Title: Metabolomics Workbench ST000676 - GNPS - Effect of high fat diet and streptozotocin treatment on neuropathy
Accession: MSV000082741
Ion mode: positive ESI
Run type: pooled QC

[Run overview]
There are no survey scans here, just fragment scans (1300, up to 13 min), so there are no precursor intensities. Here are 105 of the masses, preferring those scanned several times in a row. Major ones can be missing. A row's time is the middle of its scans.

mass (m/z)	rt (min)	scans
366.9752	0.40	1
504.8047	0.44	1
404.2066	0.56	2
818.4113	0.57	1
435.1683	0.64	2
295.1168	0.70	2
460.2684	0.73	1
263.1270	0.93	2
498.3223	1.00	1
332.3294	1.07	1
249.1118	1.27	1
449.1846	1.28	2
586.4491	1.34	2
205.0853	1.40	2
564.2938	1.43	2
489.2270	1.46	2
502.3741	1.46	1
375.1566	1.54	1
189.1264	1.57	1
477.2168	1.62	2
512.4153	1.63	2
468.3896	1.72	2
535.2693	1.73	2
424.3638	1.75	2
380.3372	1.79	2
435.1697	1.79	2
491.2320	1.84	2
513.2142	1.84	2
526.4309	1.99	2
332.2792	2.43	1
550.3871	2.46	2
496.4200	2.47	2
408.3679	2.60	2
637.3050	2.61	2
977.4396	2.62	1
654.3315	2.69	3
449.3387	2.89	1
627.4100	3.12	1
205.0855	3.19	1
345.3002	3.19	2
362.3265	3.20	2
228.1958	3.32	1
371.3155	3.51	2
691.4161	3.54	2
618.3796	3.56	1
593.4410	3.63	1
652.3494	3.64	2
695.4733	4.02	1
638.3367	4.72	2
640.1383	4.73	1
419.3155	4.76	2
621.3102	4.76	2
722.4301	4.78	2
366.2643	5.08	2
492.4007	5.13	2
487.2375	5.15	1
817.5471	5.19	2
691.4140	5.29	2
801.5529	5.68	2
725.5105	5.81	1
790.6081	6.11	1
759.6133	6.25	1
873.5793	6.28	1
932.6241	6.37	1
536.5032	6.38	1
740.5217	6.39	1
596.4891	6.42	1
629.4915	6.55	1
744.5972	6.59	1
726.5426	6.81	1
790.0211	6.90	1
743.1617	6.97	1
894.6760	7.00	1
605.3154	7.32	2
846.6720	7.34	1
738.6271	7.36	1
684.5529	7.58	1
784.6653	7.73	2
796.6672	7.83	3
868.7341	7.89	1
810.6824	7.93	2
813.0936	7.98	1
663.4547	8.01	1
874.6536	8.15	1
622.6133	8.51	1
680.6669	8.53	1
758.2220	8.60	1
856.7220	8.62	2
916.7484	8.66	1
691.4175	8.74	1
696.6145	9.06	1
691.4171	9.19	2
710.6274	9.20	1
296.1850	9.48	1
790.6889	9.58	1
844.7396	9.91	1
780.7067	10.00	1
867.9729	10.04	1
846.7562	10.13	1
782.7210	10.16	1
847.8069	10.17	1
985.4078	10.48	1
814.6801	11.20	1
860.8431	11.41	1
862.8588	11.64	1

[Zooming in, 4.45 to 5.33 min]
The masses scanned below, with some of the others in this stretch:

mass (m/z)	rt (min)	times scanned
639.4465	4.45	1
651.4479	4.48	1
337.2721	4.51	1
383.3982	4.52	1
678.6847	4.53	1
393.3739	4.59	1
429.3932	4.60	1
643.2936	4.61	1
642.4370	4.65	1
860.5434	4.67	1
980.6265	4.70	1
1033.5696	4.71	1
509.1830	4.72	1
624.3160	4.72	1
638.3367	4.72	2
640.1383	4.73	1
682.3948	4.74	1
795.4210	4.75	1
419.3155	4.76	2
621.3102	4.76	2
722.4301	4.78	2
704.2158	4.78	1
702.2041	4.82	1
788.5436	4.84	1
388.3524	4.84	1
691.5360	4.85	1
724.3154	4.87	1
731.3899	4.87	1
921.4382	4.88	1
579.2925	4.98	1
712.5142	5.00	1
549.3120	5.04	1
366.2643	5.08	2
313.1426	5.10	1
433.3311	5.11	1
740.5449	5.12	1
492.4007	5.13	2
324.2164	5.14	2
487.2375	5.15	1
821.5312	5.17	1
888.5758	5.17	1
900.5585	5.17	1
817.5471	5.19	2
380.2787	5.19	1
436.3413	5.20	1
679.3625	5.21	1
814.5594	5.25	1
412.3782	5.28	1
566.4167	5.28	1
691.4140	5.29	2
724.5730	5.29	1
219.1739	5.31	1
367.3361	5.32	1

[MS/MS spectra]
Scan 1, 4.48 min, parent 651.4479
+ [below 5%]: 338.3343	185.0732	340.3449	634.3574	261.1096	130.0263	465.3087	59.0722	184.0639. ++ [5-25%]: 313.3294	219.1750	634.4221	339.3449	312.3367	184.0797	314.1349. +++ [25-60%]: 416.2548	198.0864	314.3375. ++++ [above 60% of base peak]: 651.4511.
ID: Formula candidates: C38H59N4O5+, score 0.24. Precursor loses NH3 to 634.4221.

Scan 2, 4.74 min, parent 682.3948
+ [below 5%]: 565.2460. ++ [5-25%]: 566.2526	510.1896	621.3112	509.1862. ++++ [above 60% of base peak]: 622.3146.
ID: Formula candidates: C39H56NO9+, score 0.14.

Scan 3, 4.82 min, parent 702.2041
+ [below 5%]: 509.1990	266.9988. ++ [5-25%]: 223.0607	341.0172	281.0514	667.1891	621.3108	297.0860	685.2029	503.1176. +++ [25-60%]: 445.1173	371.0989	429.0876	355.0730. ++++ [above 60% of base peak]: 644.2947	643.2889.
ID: Reads as siloxane background ion. A better scan would help confirm this.

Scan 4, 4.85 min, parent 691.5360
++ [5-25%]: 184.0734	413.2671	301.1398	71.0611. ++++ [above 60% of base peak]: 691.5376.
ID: Formula candidates: C37H76N2O7P+, score 0.25. By mass alone: 71.0611 C3H7N2+.

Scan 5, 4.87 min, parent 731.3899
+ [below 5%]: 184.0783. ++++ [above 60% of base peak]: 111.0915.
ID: Tentative composition C41H52N6NaO5+.
Peak assignments: 111.0915 C6H11N2+
Ranked candidates for C41H52N6O5 [M+Na]+: 0.27 Palinavir, CC(C)C(NC(=O)c1ccc2ccccc2n1)C(=O)NC(Cc1ccccc1)C(O)CN1CCC(OCc2ccncc2)CC1C(=O)NC(C)(C)C; 0.73 not listed

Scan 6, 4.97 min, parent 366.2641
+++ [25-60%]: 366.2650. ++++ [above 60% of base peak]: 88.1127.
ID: Tentative composition C21H36NO4+.
Peak assignments: 88.1127 C5H14N+; 366.2650 C21H36NO4+ (precursor)

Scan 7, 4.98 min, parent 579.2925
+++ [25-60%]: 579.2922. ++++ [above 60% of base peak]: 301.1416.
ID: Ion formula C32H44NaO8+; adduct and structure open. A better scan would help confirm this.

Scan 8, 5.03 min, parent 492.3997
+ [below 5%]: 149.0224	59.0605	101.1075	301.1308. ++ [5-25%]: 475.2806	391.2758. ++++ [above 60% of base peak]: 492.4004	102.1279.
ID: By mass alone: 102.1279 C6H16N+, 59.0605 C2H7N2+.

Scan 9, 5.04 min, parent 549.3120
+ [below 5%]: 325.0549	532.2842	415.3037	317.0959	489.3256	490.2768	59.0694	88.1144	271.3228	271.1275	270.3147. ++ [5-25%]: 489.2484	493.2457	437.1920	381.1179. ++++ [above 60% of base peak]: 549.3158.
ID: Precursor loses NH3 to 532.2842, C4H8 to 493.2457.

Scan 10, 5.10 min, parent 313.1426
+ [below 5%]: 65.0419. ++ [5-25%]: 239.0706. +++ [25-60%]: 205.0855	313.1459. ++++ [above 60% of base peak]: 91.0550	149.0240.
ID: Likely Benzyl butyl phthalate, CCCCOC(=O)c1ccccc1C(=O)OCc1ccccc1 or a close isomer (C19H20O4, [M+H]+).
Peak assignments: 91.0550 C7H7+; 149.0240 C8H5O3+; 205.0855 C12H13O3+; 239.0706 C15H11O3+ loss of C4H10O; 313.1459 C19H21O4+ (precursor)

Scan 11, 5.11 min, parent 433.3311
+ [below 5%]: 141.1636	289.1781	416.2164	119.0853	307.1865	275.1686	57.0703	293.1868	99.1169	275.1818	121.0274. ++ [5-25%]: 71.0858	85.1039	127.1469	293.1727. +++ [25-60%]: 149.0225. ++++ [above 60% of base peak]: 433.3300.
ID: Ion C27H45O4+, likely [M+H]+ of C27H44O4; structure open.
Peak assignments: 57.0703 C4H9+; 71.0858 C5H11+; 99.1169 C7H15+; 119.0853 C9H11+; 121.0274 C7H5O2+; 127.1469 C9H19+; 141.1636 C10H21+; 149.0225 C8H5O3+; 289.1781 C18H25O3+; 293.1727 C17H25O4+; 433.3300 C27H45O4+ (precursor)

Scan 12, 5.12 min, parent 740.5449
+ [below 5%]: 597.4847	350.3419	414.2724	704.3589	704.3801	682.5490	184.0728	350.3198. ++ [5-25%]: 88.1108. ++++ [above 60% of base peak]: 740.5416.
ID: Formula candidates: C38H79NO10P+, score 0.26. By mass alone: 88.1108 C5H14N+.

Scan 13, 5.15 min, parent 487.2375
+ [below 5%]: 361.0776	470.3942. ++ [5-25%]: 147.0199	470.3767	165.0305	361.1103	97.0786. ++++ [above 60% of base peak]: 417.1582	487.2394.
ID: Ion C24H41O6P2+, likely [M+H]+ of C24H40O6P2; structure open.
Peak assignments: 147.0199 C5H8O3P+; 417.1582 C19H31O6P2+ loss of C5H10; 487.2394 C24H41O6P2+ (precursor)
Ranked candidates for C24H40O6P2 [M+H]+: 0.20 CC(C)(C)COP1OCC2(CO1)COP(Oc1ccc(C(C)(C)C)cc1C(C)(C)C)OC2 (in silico); 0.80 not listed

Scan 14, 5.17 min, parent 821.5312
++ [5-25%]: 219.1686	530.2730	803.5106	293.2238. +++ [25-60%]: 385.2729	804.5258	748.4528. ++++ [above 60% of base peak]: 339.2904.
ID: Tentative composition C46H78O10P+.
Peak assignments: 339.2904 C21H39O3+; 804.5258 C46H77O9P+•

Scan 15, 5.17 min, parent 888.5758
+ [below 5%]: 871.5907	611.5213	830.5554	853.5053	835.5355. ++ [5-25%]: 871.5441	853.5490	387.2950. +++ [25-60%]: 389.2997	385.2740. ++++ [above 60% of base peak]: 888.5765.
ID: Ion formula C50H83NO10P+; adduct and structure open.

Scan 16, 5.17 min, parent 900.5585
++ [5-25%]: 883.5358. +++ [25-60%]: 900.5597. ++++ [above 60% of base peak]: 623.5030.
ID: Ion C47H83NO13P+, likely [M+NH4]+ of C47H79O13P; structure open.
Peak assignments: 883.5358 C47H80O13P+ loss of NH3; 900.5597 C47H83NO13P+ (precursor)

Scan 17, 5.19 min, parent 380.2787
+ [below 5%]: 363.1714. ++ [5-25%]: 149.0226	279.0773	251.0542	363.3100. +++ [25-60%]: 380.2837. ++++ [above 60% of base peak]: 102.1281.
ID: Formula candidates: C22H38NO4+, score 0.63. Top candidate: [M+H]+ of C22H37NO4. Assuming C22H38NO4+: fragments: 149.0226 C8H5O3+, 102.1281 C6H16N+.

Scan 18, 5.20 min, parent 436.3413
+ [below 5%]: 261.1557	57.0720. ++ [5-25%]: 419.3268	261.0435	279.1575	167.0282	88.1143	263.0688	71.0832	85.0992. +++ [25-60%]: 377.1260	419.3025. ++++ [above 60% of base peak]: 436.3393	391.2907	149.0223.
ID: Ion formula C26H46NO4+; adduct and structure open. A better scan would help confirm this.

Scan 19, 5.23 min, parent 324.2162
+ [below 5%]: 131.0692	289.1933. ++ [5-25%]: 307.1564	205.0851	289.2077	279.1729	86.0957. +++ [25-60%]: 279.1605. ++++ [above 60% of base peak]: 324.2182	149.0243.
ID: Tentative composition C18H30NO4+. A better scan would help confirm this.

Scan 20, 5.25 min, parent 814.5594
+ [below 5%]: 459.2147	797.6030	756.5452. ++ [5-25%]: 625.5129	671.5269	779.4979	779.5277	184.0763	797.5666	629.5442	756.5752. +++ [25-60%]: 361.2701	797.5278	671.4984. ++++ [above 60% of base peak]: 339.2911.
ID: Ion formula C44H81NO10P+; adduct and structure open.
Peak assignments: 184.0763 C12H10NO+; 459.2147 C22H36O8P+; 671.4984 C38H72O7P+; 671.5269 C42H71O6+; 797.5278 C44H78O10P+ loss of NH3

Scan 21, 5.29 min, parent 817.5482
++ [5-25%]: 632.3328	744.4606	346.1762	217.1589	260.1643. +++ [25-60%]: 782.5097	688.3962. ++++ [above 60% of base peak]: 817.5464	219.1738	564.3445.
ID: Ion C48H73N4O7+, likely [M+NH4]+ of C48H69N3O7; structure open.
Peak assignments: 217.1589 C15H21O+; 219.1738 C15H23O+; 260.1643 C16H22NO2+; 346.1762 C18H24N3O4+; 564.3445 C33H46N3O5+; 632.3328 C36H46N3O7+; 688.3962 C40H54N3O7+; 744.4606 C44H62N3O7+ loss of C4H11N; 782.5097 C48H68N3O6+ loss of H2O + NH3; 817.5464 C48H73N4O7+ (precursor)
Ranked candidates for C48H69N3O7 [M+NH4]+: 0.12 CC(C)(C)c1cc(Cn2c(=O)n(Cc3cc(C(C)(C)C)c(O)c(C(C)(C)C)c3)c(=O)n(C(O)c3cc(C(C)(C)C)c(O)c(C(C)(C)C)c3)c2=O)cc(C(C)(C)C)c1O (in silico); 0.04 CC(C)(C)c1cc(Cn2c(=O)n(Cc3cc(C(C)(C)C)c(O)c(C(C)(C)C)c3)c(=O)n(Cc3cc(C(C)(C)C)c(O)c(C(C)(C)CO)c3)c2=O)cc(C(C)(C)C)c1O (in silico); 0.84 not listed

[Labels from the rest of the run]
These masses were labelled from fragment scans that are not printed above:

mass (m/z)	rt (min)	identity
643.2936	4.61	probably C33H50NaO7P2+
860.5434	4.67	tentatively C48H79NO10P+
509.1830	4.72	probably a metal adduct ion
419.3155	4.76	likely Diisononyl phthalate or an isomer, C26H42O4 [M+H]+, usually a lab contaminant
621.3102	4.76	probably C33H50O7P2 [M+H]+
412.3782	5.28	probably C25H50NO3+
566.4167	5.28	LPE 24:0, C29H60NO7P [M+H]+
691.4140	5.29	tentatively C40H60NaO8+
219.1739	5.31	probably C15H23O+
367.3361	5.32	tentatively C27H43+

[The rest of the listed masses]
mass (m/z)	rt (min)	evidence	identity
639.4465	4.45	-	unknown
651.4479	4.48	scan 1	unknown
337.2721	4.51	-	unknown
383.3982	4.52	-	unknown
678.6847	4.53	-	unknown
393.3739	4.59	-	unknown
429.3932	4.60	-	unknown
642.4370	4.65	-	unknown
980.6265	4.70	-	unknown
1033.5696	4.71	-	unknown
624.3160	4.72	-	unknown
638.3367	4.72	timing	probably [M+NH4]+ of the molecule that gives 621.3102 (C33H50O7P2)
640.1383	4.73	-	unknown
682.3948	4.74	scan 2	unknown
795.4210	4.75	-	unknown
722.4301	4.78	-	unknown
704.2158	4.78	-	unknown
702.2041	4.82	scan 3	probably a siloxane background ion
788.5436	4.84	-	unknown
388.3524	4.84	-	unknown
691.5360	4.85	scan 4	unknown
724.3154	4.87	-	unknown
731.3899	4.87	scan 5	tentatively C41H52N6NaO5+
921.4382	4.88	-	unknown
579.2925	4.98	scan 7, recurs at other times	probably C32H44NaO8+ (perhaps background, or a peak's tail)
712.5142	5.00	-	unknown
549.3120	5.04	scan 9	unknown
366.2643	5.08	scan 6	tentatively C21H36NO4+
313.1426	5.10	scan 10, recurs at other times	likely Benzyl butyl phthalate or an isomer, C19H20O4 [M+H]+, usually a lab contaminant (perhaps background, or a peak's tail)
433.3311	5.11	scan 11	probably C27H44O4 [M+H]+
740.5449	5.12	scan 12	unknown
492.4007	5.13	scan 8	unknown
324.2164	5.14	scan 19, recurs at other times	tentatively C18H30NO4+ (perhaps background, or a peak's tail)
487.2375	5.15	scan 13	probably C24H40O6P2 [M+H]+
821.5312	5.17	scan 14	tentatively C46H78O10P+
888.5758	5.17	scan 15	probably C50H83NO10P+
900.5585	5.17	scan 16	probably C47H79O13P [M+NH4]+
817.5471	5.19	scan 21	probably C48H69N3O7 [M+NH4]+
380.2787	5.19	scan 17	unknown
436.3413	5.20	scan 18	probably C26H46NO4+
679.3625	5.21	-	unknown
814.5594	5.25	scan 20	C44H81NO10P+
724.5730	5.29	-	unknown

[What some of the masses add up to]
- At 4.76 min, 2 masses probably come from one molecule, C33H50O7P2: 621.3102 [M+H]+ and 638.3367 [M+NH4]+.